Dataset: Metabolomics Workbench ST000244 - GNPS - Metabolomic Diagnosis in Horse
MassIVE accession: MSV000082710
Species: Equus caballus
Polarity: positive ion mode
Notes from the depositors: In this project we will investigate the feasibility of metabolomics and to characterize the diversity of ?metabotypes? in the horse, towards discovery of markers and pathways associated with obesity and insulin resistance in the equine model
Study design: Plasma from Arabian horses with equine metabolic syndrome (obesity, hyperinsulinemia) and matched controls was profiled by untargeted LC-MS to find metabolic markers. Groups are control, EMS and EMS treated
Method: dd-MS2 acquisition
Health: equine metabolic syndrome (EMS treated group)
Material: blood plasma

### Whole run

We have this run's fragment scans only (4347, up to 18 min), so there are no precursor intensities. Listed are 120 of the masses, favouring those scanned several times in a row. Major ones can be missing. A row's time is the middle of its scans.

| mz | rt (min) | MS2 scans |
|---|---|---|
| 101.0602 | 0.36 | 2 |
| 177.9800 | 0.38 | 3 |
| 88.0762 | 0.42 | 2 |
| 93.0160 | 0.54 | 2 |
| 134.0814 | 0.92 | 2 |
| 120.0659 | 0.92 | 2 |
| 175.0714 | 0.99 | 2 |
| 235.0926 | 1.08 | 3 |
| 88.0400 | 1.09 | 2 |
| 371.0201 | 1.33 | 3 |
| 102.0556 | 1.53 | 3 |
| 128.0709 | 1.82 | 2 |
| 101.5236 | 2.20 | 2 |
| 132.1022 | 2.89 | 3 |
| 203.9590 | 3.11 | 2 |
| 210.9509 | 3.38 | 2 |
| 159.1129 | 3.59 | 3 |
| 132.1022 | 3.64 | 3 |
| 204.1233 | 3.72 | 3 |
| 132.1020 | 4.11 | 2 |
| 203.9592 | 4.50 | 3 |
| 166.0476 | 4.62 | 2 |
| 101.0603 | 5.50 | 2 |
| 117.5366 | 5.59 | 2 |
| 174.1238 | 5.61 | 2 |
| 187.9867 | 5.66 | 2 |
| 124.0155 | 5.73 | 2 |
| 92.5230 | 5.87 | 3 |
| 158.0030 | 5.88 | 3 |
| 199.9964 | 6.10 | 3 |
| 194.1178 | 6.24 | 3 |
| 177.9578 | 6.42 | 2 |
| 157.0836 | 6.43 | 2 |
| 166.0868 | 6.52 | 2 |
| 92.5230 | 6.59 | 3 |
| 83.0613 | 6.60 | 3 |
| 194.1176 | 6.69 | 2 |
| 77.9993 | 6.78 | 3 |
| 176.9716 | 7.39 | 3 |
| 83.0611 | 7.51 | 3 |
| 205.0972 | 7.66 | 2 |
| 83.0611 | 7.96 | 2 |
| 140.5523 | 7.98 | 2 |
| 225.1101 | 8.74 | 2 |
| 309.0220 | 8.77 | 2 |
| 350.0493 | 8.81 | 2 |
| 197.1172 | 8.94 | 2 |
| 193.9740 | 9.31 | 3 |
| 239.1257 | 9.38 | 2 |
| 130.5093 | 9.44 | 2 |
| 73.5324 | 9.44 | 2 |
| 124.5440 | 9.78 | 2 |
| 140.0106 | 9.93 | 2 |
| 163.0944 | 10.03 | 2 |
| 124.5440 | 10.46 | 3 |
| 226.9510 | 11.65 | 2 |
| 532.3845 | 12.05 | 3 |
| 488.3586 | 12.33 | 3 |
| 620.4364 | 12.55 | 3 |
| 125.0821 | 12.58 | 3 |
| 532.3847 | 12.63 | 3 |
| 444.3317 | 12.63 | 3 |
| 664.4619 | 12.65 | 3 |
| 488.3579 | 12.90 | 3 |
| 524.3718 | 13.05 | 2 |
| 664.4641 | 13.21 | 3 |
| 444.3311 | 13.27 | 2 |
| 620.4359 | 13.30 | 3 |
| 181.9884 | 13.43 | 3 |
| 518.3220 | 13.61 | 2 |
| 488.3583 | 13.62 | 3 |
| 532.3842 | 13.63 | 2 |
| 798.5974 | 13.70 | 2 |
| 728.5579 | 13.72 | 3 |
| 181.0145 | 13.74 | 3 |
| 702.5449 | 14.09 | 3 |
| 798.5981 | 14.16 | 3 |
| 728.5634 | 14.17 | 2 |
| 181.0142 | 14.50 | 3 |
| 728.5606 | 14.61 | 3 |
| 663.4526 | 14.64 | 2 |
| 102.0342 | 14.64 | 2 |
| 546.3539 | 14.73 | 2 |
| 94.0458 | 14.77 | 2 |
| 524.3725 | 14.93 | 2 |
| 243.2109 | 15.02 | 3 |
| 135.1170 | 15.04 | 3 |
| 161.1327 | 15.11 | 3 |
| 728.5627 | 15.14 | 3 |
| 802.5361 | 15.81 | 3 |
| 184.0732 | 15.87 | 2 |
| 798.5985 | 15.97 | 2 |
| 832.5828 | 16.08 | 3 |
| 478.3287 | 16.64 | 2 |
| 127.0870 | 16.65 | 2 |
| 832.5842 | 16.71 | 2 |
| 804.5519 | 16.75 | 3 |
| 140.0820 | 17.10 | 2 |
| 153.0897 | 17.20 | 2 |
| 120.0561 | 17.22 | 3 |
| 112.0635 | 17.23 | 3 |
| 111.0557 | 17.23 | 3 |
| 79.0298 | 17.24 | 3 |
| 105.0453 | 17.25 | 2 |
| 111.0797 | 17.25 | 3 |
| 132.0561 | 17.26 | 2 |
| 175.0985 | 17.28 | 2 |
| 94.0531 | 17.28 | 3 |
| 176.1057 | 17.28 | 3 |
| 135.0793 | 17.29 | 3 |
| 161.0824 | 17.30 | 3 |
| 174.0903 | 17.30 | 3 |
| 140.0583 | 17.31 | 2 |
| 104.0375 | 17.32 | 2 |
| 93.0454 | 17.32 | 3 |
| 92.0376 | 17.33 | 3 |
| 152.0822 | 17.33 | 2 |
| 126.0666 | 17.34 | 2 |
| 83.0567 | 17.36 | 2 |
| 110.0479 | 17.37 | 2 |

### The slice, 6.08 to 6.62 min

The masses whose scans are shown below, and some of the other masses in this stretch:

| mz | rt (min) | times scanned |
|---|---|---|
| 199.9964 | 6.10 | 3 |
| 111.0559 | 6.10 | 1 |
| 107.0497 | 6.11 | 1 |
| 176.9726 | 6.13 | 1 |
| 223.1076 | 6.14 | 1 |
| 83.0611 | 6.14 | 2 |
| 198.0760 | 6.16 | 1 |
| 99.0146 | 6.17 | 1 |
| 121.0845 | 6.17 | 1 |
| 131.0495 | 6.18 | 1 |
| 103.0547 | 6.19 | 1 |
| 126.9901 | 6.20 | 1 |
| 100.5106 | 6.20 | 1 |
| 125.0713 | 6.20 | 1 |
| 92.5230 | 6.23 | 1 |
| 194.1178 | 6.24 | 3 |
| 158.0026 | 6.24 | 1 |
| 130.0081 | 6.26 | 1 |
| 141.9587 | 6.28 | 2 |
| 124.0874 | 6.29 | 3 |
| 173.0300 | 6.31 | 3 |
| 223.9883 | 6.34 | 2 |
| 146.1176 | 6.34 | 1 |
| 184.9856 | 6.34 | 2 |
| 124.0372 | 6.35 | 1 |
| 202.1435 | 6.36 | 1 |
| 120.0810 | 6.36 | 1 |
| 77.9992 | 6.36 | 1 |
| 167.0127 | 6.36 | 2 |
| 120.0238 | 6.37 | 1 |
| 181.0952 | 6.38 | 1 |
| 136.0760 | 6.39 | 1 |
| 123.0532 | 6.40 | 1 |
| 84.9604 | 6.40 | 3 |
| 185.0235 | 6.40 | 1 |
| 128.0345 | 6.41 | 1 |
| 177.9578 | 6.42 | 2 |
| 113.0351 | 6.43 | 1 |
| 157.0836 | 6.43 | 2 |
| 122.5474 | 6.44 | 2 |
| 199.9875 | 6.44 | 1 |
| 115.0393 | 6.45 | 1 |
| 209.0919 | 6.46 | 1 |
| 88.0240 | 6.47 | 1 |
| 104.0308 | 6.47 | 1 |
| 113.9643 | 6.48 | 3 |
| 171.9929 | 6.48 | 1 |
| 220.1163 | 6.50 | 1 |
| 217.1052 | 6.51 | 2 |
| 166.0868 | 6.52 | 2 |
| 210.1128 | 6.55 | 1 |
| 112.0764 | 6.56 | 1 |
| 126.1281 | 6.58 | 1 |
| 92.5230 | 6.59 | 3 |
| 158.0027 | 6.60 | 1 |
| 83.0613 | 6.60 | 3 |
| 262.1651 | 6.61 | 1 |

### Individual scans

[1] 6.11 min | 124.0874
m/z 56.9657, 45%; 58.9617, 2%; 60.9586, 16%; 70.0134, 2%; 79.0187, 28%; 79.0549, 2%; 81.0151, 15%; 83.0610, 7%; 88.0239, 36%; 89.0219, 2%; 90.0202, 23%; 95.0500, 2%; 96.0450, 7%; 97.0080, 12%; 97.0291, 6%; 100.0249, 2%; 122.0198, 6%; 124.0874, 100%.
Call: Tentative composition C6H10N3+. Much of the strong signal is not assigned to this ion.

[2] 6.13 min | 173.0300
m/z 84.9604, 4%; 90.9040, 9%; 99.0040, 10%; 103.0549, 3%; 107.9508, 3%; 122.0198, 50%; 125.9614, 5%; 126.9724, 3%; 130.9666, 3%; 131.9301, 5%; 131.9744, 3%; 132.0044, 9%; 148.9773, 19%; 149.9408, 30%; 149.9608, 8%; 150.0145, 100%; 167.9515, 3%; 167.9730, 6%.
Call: Likely inorganic or metal-containing ion. This scan alone may not settle the call. Confidence 0.78.

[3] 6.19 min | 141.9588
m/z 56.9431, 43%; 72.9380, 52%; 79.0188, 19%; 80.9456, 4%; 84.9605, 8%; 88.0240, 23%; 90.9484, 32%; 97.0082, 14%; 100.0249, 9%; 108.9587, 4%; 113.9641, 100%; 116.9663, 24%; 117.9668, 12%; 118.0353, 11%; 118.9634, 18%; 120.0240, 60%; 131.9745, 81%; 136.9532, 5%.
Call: Likely inorganic or metal-containing ion. Confidence 0.80.

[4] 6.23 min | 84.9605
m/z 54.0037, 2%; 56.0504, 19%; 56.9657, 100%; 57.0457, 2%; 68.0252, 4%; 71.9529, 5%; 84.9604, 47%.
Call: Neutral losses: CO to 56.9657. Formula: undetermined. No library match.

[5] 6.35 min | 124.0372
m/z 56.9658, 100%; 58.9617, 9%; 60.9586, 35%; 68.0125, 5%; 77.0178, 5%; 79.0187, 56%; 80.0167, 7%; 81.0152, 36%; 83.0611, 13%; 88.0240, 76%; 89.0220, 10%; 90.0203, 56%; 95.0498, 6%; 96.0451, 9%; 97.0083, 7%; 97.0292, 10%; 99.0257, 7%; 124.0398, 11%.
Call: Low-mass fragments fit 68.0125 C3H2NO+. Formula: undetermined. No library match.

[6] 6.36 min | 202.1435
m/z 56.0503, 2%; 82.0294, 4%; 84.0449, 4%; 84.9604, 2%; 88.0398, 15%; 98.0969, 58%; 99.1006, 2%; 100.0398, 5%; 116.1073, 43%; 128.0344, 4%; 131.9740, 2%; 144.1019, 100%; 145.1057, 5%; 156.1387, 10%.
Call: Likely formula C10H19NO3 ([M+H]+, ion C10H20NO3+). Confidence 0.98.
Annotated peaks: 156.1387 = C9H18NO+ (CH2O2 lost) | 144.1019 = C7H14NO2+ (C3H6O lost) | 116.1073 = C6H14NO+ (C4H6O2 lost) | 100.0398 = C4H6NO2+ | 98.0969 = C6H12N+ | 88.0398 = C3H6NO2+ | 84.0449 = C4H6NO+ | 82.0294 = C4H4NO+
Ranked candidates for C10H19NO3 [M+H]+: CCC(C)C(NCCC(C)=O)C(=O)O (in silico), p=0.20 | CC(=O)CC(C)NC(C(=O)O)C(C)C, p=0.08 | something else, p=0.72

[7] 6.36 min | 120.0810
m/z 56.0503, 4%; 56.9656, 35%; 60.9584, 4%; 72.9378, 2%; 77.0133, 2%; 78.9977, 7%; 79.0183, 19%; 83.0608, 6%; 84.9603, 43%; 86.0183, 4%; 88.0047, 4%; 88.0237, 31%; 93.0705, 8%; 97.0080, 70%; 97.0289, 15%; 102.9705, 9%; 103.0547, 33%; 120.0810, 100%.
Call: Ion formula C8H10N+; adduct and structure open. May be an in-source fragment. Much of the strong signal is not assigned to this ion.

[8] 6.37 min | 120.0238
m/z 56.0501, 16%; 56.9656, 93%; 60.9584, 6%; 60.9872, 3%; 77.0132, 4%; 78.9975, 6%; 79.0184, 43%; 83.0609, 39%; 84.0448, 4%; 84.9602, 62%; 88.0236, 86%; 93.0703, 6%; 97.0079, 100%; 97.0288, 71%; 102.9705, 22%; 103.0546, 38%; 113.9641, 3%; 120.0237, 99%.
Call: Formula: undetermined. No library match.

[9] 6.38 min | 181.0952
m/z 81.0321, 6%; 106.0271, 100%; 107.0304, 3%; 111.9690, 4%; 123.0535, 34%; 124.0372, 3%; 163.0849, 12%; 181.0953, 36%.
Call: Tentative composition C7H14N2NaO2+. Confidence 0.68.
Annotated peaks: 181.0953 = precursor | 163.0849 = C7H12N2NaO+ (H2O lost) | 123.0535 = C4H8N2NaO+ (C3H6O lost) | 106.0271 = C4H5NNaO+ (C3H9NO lost) | 81.0321 = C3H6NaO+

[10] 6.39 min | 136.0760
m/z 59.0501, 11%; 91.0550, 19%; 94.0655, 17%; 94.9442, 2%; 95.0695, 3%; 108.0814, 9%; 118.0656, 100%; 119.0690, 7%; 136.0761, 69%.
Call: Ion formula C8H10NO+; adduct and structure open. May be an in-source fragment. Confidence 1.00.
Annotated peaks: 136.0761 = precursor | 118.0656 = C8H8N+ (H2O lost) | 108.0814 = C7H10N+ (CO lost) | 94.0655 = C6H8N+ (C2H2O lost) | 91.0550 = C7H7+ (CH3NO lost) | 59.0501 = C3H7O+ (C5H3N lost)

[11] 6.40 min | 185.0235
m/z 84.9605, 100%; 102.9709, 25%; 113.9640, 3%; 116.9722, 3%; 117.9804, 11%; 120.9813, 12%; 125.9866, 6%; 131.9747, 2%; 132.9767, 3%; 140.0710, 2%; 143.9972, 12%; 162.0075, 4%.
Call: Reads as calcium adduct ion (CaC5H9N2O3+). Confidence 0.93.

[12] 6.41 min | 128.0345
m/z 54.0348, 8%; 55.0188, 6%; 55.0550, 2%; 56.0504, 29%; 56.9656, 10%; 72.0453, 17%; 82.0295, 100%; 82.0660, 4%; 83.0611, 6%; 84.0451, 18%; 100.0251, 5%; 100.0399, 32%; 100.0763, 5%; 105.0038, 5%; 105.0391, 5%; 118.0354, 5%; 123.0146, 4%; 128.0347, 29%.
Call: Ion formula C5H6NO3+; adduct and structure open. Confidence 0.99.
Annotated peaks: 128.0347 = precursor | 100.0399 = C4H6NO2+ (CO lost) | 84.0451 = C4H6NO+ (CO2 lost) | 82.0295 = C4H4NO+ (CH2O2 lost) | 72.0453 = C3H6NO+ (C2O2 lost) | 56.0504 = C3H6N+ (C2O3 lost) | 55.0188 = C3H3O+ (C2H3NO2 lost) | 54.0348 = C3H4N+ (C2H2O3 lost)

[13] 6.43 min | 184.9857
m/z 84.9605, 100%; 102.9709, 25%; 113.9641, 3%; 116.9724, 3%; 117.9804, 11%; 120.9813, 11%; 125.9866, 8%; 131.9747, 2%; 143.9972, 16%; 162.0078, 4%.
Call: Likely inorganic or metal-containing ion. Confidence 0.80.

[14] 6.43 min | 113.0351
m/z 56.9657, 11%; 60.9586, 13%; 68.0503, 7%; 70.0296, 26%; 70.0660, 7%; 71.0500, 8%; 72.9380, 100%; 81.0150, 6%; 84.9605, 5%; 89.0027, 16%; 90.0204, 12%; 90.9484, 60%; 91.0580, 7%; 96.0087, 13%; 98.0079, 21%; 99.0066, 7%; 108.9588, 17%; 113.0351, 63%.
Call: Ion formula C4H5N2O2+; adduct and structure open. Much of the strong signal is not assigned to this ion.

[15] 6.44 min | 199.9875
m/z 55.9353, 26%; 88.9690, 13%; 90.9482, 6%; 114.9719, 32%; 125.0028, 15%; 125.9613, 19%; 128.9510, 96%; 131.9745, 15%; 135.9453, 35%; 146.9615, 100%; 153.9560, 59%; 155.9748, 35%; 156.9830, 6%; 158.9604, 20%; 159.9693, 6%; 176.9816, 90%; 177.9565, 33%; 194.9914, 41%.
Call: Likely inorganic or metal-containing ion. Confidence 0.80.

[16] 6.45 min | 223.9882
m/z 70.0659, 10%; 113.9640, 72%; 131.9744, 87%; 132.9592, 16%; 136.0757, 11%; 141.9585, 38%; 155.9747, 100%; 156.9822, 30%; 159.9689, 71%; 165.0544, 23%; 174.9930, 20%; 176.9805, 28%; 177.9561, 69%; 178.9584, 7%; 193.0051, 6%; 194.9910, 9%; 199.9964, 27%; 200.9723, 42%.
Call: Likely inorganic or metal-containing ion. Confidence 0.80.

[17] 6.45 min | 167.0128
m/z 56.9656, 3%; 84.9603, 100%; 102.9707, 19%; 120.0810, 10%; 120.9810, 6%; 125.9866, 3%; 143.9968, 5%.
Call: Reads as calcium adduct ion (CaC5H7N2O2+). Confidence 0.86.

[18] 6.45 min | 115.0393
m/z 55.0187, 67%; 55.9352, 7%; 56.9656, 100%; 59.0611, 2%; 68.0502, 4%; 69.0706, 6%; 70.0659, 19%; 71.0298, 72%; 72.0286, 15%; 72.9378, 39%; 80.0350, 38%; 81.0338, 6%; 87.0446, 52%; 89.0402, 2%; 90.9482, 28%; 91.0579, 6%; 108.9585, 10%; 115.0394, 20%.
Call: Neutral losses: CO to 87.0446, C2H4O2 to 55.0187. Low-mass fragments fit 87.0446 C4H7O2+, 55.0187 C3H3O+. Formula: undetermined. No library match.

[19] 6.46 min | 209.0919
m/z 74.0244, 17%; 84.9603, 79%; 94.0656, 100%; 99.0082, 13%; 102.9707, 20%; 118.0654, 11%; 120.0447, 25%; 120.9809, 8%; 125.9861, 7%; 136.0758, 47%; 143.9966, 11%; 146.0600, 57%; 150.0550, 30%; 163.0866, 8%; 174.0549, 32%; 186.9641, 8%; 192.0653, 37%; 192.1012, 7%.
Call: [M+H]+ of C10H12N2O3: Kynurenine, Nc1ccccc1C(=O)CC(N)C(=O)O. Confidence 0.96.
Annotated peaks: 192.0653 = C10H10NO3+ (NH3 lost) | 174.0549 = C10H8NO2+ (H2O + NH3 lost) | 163.0866 = C9H11N2O+ (CH2O2 lost) | 150.0550 = C8H8NO2+ (C2H5NO lost) | 146.0600 = C9H8NO+ (CH5NO2 lost) | 136.0758 = C8H10NO+ (C2H3NO2 lost) | 120.0447 = C7H6NO+ (C3H7NO2 lost) | 118.0654 = C8H8N+ (C2H5NO3 lost) | 99.0082 = C4H3O3+ | 94.0656 = C6H8N+ | 74.0244 = C2H4NO2+
Ranked candidates for C10H12N2O3 [M+H]+: Kynurenine, Nc1ccccc1C(=O)CC(N)C(=O)O, p=0.96 | something else, p=0.04

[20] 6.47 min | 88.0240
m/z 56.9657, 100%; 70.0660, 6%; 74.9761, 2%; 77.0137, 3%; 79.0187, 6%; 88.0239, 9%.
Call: Formula: undetermined. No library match.

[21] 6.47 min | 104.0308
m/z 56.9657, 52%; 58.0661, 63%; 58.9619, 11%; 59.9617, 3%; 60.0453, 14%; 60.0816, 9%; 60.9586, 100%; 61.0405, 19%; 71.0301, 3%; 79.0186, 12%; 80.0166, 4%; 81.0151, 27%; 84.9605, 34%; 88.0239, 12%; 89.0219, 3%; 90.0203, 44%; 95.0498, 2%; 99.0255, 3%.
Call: Formula: undetermined. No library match.

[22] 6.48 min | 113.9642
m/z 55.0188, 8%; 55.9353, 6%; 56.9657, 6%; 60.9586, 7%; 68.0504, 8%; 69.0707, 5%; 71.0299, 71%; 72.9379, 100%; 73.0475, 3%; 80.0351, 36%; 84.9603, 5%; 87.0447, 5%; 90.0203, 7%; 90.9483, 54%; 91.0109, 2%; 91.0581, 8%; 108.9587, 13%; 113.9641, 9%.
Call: Reads as iron adduct ion (FeC2H4NO+). Confidence 0.97.

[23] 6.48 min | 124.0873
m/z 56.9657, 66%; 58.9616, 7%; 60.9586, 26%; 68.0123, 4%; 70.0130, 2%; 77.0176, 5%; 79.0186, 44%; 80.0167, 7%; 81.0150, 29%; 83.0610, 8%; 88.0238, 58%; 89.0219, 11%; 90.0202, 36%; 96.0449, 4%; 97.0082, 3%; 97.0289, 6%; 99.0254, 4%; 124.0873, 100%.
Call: Tentative composition C6H10N3+. Much of the strong signal is not assigned to this ion.

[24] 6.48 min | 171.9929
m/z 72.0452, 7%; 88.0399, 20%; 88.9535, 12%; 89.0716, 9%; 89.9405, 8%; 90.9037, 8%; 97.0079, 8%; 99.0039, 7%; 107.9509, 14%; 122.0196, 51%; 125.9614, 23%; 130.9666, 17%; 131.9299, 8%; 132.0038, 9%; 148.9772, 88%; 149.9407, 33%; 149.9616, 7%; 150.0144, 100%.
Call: Reads as iron adduct ion (FeC4H8N2O2+). Confidence 0.87.

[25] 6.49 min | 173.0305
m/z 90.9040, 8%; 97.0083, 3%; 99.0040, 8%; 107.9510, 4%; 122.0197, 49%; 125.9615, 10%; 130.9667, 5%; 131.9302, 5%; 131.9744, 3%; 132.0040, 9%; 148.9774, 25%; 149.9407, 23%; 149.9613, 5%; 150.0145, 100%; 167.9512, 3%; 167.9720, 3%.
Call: Likely inorganic or metal-containing ion. This scan alone may not settle the call. Confidence 0.78.

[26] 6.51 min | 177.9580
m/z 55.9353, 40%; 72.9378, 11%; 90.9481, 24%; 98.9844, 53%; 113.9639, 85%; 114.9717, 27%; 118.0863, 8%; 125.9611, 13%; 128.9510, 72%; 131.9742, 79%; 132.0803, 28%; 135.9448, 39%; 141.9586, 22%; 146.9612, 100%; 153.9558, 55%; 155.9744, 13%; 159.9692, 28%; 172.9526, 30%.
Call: Likely inorganic or metal-containing ion. Confidence 0.80.

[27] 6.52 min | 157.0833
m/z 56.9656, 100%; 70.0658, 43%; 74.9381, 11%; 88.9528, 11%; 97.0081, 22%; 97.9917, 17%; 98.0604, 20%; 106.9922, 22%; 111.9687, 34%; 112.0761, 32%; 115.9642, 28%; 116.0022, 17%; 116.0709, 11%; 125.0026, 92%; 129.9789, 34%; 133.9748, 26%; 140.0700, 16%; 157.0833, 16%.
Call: Low-mass fragments fit 116.0709 C5H10NO2+. Formula: undetermined. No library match.

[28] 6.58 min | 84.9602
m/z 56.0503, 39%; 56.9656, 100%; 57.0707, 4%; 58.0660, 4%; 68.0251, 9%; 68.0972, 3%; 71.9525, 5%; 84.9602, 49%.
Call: Neutral losses: CO to 56.9656. Formula: undetermined. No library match.

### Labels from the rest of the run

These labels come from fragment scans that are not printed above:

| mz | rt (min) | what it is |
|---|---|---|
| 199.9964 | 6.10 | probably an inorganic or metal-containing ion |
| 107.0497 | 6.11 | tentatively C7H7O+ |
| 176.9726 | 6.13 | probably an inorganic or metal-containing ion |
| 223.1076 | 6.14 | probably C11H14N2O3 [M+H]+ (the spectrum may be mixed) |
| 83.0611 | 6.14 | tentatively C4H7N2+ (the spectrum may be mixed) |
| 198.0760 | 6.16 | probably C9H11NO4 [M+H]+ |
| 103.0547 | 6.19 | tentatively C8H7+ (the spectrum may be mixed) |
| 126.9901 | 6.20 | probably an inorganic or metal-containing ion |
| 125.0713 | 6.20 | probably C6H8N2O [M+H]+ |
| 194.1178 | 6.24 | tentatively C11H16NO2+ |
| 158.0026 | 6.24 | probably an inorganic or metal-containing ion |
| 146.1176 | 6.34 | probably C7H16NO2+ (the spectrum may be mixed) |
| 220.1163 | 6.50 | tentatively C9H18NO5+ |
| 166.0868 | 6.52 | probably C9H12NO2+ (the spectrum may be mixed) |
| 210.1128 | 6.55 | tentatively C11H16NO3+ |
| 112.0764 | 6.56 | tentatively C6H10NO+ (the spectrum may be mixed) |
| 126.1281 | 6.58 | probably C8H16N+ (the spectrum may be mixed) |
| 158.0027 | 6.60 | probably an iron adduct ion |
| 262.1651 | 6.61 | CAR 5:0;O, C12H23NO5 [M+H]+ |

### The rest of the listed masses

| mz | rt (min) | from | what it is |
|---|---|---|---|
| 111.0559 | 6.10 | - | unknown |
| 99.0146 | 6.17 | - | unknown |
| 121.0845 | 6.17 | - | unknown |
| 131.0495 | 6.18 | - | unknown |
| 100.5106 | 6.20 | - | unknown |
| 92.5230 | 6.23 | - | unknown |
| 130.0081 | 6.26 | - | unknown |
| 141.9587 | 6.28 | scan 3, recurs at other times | probably an inorganic or metal-containing ion (perhaps background, or a peak's tail) |
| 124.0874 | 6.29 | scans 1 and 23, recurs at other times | tentatively C6H10N3+ (the spectrum may be mixed) (perhaps background, or a peak's tail) |
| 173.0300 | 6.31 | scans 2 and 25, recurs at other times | probably an inorganic or metal-containing ion (perhaps background, or a peak's tail) |
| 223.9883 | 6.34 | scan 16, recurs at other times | probably an inorganic or metal-containing ion (perhaps background, or a peak's tail) |
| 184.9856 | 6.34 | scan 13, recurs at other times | probably an inorganic or metal-containing ion (perhaps background, or a peak's tail) |
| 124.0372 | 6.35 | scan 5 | unknown |
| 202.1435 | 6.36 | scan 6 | probably C10H19NO3 [M+H]+ |
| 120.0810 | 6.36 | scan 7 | probably C8H10N+ (the spectrum may be mixed) |
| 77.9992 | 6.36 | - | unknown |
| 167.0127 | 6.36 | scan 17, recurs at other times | probably a calcium adduct ion (perhaps background, or a peak's tail) |
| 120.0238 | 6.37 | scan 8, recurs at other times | unknown (perhaps background, or a peak's tail) |
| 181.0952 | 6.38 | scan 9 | tentatively C7H14N2NaO2+ |
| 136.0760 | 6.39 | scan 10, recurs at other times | C8H10NO+ (perhaps background, or a peak's tail) |
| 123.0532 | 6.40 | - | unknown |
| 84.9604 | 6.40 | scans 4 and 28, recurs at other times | unknown (perhaps background, or a peak's tail) |
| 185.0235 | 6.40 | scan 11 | probably a calcium adduct ion |
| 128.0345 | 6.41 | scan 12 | C5H6NO3+ |
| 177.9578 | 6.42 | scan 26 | probably an inorganic or metal-containing ion |
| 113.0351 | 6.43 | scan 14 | probably C4H5N2O2+ (the spectrum may be mixed) |
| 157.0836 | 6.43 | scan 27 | unknown |
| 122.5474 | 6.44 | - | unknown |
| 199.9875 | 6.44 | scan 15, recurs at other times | probably an inorganic or metal-containing ion (perhaps background, or a peak's tail) |
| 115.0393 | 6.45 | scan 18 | unknown |
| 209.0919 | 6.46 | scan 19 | Kynurenine, C10H12N2O3 [M+H]+ |
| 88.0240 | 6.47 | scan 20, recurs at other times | unknown (perhaps background, or a peak's tail) |
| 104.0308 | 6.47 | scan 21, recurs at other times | unknown (perhaps background, or a peak's tail) |
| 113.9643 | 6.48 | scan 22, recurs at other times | probably an iron adduct ion (perhaps background, or a peak's tail) |
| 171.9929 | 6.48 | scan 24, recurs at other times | probably an iron adduct ion (perhaps background, or a peak's tail) |
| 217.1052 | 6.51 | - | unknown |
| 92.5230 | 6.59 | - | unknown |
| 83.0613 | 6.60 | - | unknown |